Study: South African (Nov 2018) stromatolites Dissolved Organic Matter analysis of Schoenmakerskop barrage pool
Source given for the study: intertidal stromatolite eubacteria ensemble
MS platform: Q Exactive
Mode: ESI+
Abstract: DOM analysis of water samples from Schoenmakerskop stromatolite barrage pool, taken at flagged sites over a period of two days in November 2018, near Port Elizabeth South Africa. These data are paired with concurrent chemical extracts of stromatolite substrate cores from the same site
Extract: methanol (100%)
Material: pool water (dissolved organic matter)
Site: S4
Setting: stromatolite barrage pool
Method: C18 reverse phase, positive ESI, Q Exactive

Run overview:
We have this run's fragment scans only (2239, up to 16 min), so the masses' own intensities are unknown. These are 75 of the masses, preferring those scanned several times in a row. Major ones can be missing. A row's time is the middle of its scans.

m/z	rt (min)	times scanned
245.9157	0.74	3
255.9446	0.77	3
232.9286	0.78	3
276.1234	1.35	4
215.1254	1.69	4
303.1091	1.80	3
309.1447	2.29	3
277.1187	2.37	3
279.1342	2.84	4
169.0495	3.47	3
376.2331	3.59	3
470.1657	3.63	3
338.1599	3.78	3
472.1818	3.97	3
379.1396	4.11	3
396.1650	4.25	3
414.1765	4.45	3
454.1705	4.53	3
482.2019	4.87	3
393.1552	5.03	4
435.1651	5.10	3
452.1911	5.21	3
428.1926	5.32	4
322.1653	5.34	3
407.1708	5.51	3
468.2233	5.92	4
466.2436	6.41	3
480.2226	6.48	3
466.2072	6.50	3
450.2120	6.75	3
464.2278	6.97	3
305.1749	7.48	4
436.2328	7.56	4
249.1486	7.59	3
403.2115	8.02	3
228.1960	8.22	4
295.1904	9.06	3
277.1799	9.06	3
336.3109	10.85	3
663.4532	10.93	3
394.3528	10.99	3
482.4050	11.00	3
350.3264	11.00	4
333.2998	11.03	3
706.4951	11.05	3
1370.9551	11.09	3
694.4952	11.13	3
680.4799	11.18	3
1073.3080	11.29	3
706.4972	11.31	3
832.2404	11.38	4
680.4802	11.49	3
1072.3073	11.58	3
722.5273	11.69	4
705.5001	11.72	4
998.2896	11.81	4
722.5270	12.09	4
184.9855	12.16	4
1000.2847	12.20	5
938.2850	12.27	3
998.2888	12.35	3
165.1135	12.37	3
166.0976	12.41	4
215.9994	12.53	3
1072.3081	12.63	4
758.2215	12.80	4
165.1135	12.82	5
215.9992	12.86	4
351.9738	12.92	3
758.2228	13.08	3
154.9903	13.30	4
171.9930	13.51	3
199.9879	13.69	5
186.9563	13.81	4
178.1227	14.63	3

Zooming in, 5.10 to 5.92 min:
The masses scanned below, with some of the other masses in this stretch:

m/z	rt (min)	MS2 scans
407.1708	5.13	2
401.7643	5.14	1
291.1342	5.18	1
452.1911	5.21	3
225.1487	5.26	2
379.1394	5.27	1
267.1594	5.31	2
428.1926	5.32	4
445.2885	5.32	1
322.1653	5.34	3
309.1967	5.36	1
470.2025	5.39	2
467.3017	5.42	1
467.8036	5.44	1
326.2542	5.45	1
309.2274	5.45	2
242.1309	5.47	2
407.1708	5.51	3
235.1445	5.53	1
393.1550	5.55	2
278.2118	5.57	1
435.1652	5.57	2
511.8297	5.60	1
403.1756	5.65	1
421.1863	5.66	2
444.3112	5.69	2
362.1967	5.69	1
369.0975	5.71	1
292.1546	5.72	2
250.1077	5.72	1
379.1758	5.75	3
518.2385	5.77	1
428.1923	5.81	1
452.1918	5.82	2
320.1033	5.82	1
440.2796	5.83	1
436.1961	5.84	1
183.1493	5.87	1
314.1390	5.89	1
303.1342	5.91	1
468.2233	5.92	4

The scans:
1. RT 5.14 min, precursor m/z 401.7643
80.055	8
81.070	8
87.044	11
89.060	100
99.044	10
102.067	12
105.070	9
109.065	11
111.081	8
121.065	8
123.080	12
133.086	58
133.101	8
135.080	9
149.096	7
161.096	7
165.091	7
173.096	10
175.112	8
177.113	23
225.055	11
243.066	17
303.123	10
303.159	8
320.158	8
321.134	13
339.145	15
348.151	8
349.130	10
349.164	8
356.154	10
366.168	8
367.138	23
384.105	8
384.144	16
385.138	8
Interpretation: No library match. No formula scored well. Low-mass fragments fit 165.091 C10H13O2+, 149.096 C10H13O+, 135.080 C9H11O+, 133.101 C10H13+, 133.086 C6H13O3+, 123.080 C8H11O+, 121.065 C8H9O+, 111.081 C7H11O+, 109.065 C7H9O+, 105.070 C8H9+, 99.044 C5H7O2+, 89.060 C4H9O2+, 87.044 C4H7O2+, 81.070 C6H9+. Possible markers: 133.086 (polyethylene glycol unit), 89.060 (polyethylene glycol unit).

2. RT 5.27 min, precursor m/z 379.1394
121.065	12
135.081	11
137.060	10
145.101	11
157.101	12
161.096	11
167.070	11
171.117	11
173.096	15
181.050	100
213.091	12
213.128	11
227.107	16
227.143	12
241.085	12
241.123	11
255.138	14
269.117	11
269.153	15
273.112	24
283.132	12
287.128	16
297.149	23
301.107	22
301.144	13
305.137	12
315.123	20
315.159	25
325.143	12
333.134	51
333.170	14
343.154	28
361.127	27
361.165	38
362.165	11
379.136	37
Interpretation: The ion is C19H23O8+. Estimated probability 0.99.
Fragment ions: 121.065 C8H9O+ | 135.081 C9H11O+ | 137.060 C8H9O2+ | 145.101 C11H13+ | 157.101 C12H13+ | 161.096 C11H13O+ | 167.070 C9H11O3+ | 171.117 C13H15+ | 173.096 C12H13O+ | 181.050 C9H9O4+ | 213.091 C14H13O2+ | 213.128 C15H17O+ | 227.107 C15H15O2+ | 227.143 C16H19O+ | 241.085 C15H13O3+ | 241.123 C16H17O2+ | 255.138 C17H19O2+ | 269.117 C17H17O3+ | 273.112 C16H17O4+ | 283.132 C18H19O3+ loss of CH4O5 | 287.128 C17H19O4+ loss of C2H4O4 | 301.107 C17H17O5+ loss of C2H6O3 | 301.144 C18H21O4+ loss of CH2O4 | 305.137 C17H21O5+ loss of C2H2O3 | 315.123 C18H19O5+ loss of CH2O2 + H2O | 333.134 C18H21O6+ loss of CH2O2 | 361.127 C19H21O7+ loss of H2O | 379.136 C19H23O8+ precursor

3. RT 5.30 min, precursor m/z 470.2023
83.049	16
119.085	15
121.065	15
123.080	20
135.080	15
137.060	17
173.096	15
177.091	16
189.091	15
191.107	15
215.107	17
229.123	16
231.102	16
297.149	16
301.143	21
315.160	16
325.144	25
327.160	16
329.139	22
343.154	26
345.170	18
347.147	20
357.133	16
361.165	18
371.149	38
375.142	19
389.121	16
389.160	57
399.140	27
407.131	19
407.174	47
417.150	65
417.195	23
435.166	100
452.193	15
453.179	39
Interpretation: Ion C22H32NO10+, likely [M+NH4]+ of C22H28O10; structure open. Estimated probability 0.93.
Fragment ions: 83.049 C5H7O+ | 119.085 C9H11+ | 121.065 C8H9O+ | 123.080 C8H11O+ | 135.080 C9H11O+ | 137.060 C8H9O2+ | 173.096 C12H13O+ | 177.091 C11H13O2+ | 189.091 C12H13O2+ | 191.107 C12H15O2+ | 215.107 C14H15O2+ | 229.123 C15H17O2+ | 231.102 C14H15O3+ | 297.149 C19H21O3+ | 301.143 C18H21O4+ | 325.144 C20H21O4+ | 327.160 C20H23O4+ | 329.139 C19H21O5+ | 343.154 C20H23O5+ | 345.170 C20H25O5+ | 357.133 C20H21O6+ | 361.165 C20H25O6+ | 371.149 C21H23O6+ | 389.160 C21H25O7+ | 435.166 C22H27O9+ loss of H2O + NH3 | 452.193 C22H30NO9+ loss of H2O

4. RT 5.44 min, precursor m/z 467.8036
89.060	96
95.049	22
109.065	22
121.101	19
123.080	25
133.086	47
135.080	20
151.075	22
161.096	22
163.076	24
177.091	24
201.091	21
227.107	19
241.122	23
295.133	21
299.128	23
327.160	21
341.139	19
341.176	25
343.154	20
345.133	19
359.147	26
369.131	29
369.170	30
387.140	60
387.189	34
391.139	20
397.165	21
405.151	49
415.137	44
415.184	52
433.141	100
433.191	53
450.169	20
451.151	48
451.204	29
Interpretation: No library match. No formula scored well. Low-mass fragments fit 161.096 C11H13O+, 151.075 C9H11O2+, 135.080 C9H11O+, 133.086 C6H13O3+, 123.080 C8H11O+, 121.101 C9H13+, 109.065 C7H9O+, 95.049 C6H7O+, 89.060 C4H9O2+. Possible markers: 133.086 (polyethylene glycol unit), 89.060 (polyethylene glycol unit).

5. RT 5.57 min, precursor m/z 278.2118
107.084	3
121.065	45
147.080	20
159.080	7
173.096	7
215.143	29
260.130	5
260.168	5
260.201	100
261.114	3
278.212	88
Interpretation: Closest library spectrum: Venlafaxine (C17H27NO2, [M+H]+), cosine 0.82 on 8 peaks; too weak to name it. Ranked ion formulas (unconfirmed): C17H28NO2+, score 0.93. If right, neutral C17H27NO2, [M+H]+. If C17H28NO2+: fragments: 260.201 C17H26NO+, 215.143 C15H19O+, 147.080 C10H11O+, 121.065 C8H9O+. Losses from the precursor: H2O to 260.201.

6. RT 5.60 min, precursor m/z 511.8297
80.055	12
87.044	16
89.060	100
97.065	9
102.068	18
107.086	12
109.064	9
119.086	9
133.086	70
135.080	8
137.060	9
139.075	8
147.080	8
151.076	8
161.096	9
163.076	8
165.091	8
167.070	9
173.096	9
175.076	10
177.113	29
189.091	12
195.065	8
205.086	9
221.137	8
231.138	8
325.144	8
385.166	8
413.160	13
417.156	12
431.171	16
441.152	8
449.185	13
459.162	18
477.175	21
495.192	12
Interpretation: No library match. No formula scored well. Low-mass fragments fit 167.070 C9H11O3+, 165.091 C10H13O2+, 151.076 C9H11O2+, 139.075 C8H11O2+, 137.060 C8H9O2+, 135.080 C9H11O+, 133.086 C6H13O3+, 119.086 C9H11+, 109.064 C7H9O+, 107.086 C8H11+, 97.065 C6H9O+, 89.060 C4H9O2+, 87.044 C4H7O2+. Possible markers: 133.086 (polyethylene glycol unit), 89.060 (polyethylene glycol unit).

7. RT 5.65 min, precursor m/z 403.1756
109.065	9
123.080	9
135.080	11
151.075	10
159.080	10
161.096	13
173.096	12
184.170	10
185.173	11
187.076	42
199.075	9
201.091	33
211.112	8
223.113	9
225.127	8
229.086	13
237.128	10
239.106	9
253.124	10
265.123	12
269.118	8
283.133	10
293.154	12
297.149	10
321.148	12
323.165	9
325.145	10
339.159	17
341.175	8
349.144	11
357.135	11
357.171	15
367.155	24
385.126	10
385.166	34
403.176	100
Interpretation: The ion is C22H27O7+. Estimated probability 1.00.
Fragment ions: 109.065 C7H9O+ | 123.080 C8H11O+ | 135.080 C9H11O+ | 151.075 C9H11O2+ | 159.080 C11H11O+ | 161.096 C11H13O+ | 173.096 C12H13O+ | 187.076 C12H11O2+ | 199.075 C13H11O2+ | 201.091 C13H13O2+ | 211.112 C15H15O+ | 225.127 C16H17O+ | 229.086 C14H13O3+ | 237.128 C17H17O+ | 239.106 C16H15O2+ | 265.123 C18H17O2+ | 283.133 C18H19O3+ | 293.154 C20H21O2+ | 297.149 C19H21O3+ | 321.148 C21H21O3+ | 323.165 C21H23O3+ loss of CH4O4 | 339.159 C21H23O4+ loss of CH2O2 + H2O | 341.175 C21H25O4+ loss of CH2O3 | 349.144 C22H21O4+ loss of 3 H2O | 367.155 C22H23O5+ loss of 2 H2O | 403.176 C22H27O7+ precursor

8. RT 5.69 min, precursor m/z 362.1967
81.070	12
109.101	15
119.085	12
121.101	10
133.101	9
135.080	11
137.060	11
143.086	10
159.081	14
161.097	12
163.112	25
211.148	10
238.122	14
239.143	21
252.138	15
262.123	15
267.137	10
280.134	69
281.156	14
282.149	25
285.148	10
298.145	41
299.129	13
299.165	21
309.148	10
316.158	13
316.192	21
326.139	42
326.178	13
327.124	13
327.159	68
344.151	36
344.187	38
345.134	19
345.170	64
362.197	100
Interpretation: The ion is C20H28NO5+. Estimated probability 1.00.
Fragment ions: 81.070 C6H9+ | 109.101 C8H13+ | 119.085 C9H11+ | 121.101 C9H13+ | 133.101 C10H13+ | 135.080 C9H11O+ | 137.060 C8H9O2+ | 143.086 C11H11+ | 159.081 C11H11O+ | 161.097 C11H13O+ | 163.112 C11H15O+ | 211.148 C16H19+ | 239.143 C17H19O+ | 252.138 C17H18NO+ | 262.123 C18H16NO+ | 267.137 C18H19O2+ | 280.134 C18H18NO2+ | 282.149 C18H20NO2+ | 285.148 C18H21O3+ loss of C2H7NO2 | 299.129 C18H19O4+ | 299.165 C19H23O3+ loss of CH5NO2 | 309.148 C20H21O3+ loss of 2 H2O + NH3 | 327.159 C20H23O4+ loss of H2O + NH3 | 345.170 C20H25O5+ loss of NH3 | 362.197 C20H28NO5+ precursor

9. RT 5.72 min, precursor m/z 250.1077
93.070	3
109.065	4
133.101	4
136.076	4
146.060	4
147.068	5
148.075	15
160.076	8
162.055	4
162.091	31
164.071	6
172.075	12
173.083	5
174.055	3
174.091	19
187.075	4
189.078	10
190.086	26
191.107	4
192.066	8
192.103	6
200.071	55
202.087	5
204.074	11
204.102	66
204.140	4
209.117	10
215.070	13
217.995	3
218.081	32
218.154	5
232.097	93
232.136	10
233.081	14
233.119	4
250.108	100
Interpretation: The ion is C13H16NO4+. Estimated probability 1.00.
Fragment ions: 109.065 C7H9O+ | 136.076 C8H10NO+ | 148.075 C9H10NO+ | 160.076 C10H10NO+ loss of C3H6O3 | 162.055 C9H8NO2+ loss of C4H8O2 | 162.091 C10H12NO+ loss of C3H4O3 | 164.071 C9H10NO2+ loss of C4H6O2 | 172.075 C11H10NO+ loss of C2H6O3 | 174.091 C11H12NO+ loss of C2H4O3 | 187.075 C12H11O2+ loss of CH5NO2 | 189.078 C11H11NO2+• | 190.086 C11H12NO2+ loss of C2H4O2 | 192.066 C10H10NO3+ loss of C3H6O | 192.103 C11H14NO2+ loss of C2H2O2 | 200.071 C12H10NO2+ | 202.087 C12H12NO2+ loss of CH4O2 | 204.102 C12H14NO2+ loss of CH2O2 | 215.070 C13H11O3+ loss of H2O + NH3 | 218.081 C12H12NO3+ loss of CH4O | 232.097 C13H14NO3+ loss of H2O | 233.081 C13H13O4+ loss of NH3 | 250.108 C13H16NO4+ precursor

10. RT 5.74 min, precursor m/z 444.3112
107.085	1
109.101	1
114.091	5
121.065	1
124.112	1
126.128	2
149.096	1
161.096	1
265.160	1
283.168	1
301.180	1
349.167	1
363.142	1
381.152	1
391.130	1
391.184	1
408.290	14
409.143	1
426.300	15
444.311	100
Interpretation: Ion C27H42NO4+, likely [M+H]+ of C27H41NO4; structure open. Estimated probability 0.98.
Fragment ions: 114.091 C6H12NO+ | 121.065 C8H9O+ | 124.112 C8H14N+ | 126.128 C8H16N+ | 161.096 C11H13O+ | 283.168 C19H23O2+ | 301.180 C19H25O3+ | 408.290 C27H38NO2+ loss of 2 H2O | 426.300 C27H40NO3+ loss of H2O | 444.311 C27H42NO4+ precursor

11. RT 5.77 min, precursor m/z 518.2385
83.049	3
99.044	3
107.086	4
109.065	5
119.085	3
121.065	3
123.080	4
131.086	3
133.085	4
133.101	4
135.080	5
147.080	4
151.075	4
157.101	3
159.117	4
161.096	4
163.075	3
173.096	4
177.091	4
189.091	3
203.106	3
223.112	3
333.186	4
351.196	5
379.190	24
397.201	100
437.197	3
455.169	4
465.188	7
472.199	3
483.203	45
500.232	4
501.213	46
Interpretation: Ion C27H36NO9+, likely [M+NH4]+ of C27H32O9; structure open. Estimated probability 0.96.
Fragment ions: 109.065 C7H9O+ | 133.085 C6H13O3+ | 133.101 C10H13+ | 135.080 C9H11O+ | 151.075 C9H11O2+ | 161.096 C11H13O+ | 351.196 C23H27O3+ | 379.190 C24H27O4+ | 397.201 C24H29O5+

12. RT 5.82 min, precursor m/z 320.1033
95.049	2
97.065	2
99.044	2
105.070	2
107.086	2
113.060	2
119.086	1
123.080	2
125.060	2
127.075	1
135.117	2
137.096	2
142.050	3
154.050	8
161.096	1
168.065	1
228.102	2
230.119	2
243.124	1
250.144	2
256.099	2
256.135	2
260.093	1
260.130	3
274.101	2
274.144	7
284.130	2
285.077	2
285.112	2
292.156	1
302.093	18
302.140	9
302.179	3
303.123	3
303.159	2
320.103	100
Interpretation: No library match. No formula scored well. Losses from the precursor: H2O to 302.093. Low-mass fragments fit 168.065 C8H10NO3+, 154.050 C7H8NO3+, 142.050 C6H8NO3+, 137.096 C9H13O+, 135.117 C10H15+, 127.075 C7H11O2+, 125.060 C7H9O2+, 123.080 C8H11O+, 119.086 C9H11+, 113.060 C6H9O2+, 107.086 C8H11+, 105.070 C8H9+, 99.044 C5H7O2+, 97.065 C6H9O+, 95.049 C6H7O+.

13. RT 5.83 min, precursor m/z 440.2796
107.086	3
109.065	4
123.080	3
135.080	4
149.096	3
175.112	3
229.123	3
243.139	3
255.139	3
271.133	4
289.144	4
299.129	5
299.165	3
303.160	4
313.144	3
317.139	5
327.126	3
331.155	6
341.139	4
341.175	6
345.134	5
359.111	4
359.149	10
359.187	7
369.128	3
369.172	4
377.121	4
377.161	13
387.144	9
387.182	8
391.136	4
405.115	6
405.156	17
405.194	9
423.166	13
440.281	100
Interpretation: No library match. No formula scored well. Low-mass fragments fit 149.096 C10H13O+, 135.080 C9H11O+, 123.080 C8H11O+, 109.065 C7H9O+, 107.086 C8H11+.

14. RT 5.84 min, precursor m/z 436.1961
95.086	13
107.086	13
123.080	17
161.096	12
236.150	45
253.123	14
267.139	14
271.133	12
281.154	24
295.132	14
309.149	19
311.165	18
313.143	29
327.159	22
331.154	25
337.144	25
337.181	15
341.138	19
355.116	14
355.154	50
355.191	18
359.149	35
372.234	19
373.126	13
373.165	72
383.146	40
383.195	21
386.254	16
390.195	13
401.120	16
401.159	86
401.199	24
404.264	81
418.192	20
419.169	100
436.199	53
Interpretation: Likely metal adduct ion. Estimated probability 0.51.

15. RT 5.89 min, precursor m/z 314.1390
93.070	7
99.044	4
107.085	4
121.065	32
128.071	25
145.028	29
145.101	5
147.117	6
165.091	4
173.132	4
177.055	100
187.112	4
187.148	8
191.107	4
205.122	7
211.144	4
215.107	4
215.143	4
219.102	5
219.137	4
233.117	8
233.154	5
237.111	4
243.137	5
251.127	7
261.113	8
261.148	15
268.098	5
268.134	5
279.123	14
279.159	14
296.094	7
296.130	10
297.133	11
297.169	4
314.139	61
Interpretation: Ion C18H20NO4+, likely [M+H]+ of C18H19NO4; structure open. Estimated probability 0.96.
Ranked candidates for C18H19NO4 [M+H]+: COc1ccc(C=CC(=O)NCCc2ccc(O)cc2)cc1O 0.20 | feruloyltyramine, COc1cc(C=CC(=O)NCCc2ccc(O)cc2)ccc1O 0.08 | other 0.72
Fragment ions: 93.070 C7H9+ | 99.044 C5H7O2+ | 121.065 C8H9O+ | 128.071 C6H10NO2+ | 145.028 C9H5O2+ | 145.101 C11H13+ | 147.117 C11H15+ | 165.091 C10H13O2+ | 177.055 C10H9O3+ | 205.122 C13H17O2+ | 215.107 C14H15O2+ loss of C4H5NO2 | 219.102 C13H15O3+ loss of C5H5NO | 233.117 C14H17O3+ loss of C4H3NO | 243.137 C16H19O2+ loss of C2HNO2 | 268.134 C17H18NO2+ loss of CH2O2 | 314.139 C18H20NO4+ precursor

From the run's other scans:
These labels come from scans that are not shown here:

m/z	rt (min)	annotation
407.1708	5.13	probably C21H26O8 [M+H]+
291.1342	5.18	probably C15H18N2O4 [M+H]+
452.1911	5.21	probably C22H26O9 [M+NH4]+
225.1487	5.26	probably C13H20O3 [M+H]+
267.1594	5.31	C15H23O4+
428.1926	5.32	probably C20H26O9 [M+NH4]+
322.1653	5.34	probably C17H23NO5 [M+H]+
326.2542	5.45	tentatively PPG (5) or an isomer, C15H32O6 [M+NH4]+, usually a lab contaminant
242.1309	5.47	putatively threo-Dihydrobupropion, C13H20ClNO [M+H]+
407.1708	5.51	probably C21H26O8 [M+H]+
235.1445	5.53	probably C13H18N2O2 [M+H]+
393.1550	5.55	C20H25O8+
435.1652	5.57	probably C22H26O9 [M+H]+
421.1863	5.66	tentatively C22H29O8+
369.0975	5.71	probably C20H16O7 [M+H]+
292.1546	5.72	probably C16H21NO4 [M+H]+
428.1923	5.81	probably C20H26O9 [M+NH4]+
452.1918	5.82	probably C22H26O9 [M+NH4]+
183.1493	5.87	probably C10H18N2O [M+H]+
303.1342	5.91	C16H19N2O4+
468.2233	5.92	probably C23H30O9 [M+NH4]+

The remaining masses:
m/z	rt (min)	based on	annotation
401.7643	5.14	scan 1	unknown
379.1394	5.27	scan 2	C19H23O8+
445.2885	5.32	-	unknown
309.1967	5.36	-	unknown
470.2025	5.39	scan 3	probably C22H28O10 [M+NH4]+
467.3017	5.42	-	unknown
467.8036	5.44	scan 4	unknown
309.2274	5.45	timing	probably [M+H]+ of the molecule that gives 326.2542 (tentatively PPG (5) or an isomer), usually a lab contaminant
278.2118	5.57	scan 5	unknown
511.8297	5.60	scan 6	unknown
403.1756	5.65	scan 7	C22H27O7+
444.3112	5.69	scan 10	probably C27H41NO4 [M+H]+
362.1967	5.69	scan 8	C20H28NO5+
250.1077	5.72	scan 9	C13H16NO4+
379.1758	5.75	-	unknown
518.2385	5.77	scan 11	probably C27H32O9 [M+NH4]+
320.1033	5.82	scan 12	unknown
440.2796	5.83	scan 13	unknown
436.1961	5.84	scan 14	probably a metal adduct ion
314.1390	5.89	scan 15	probably C18H19NO4 [M+H]+

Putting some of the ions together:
- At 5.45 min, 2 masses probably come from one molecule, tentatively PPG (5) or an isomer (C15H32O6), usually a lab contaminant: 326.2542 [M+NH4]+ and 309.2274 [M+H]+.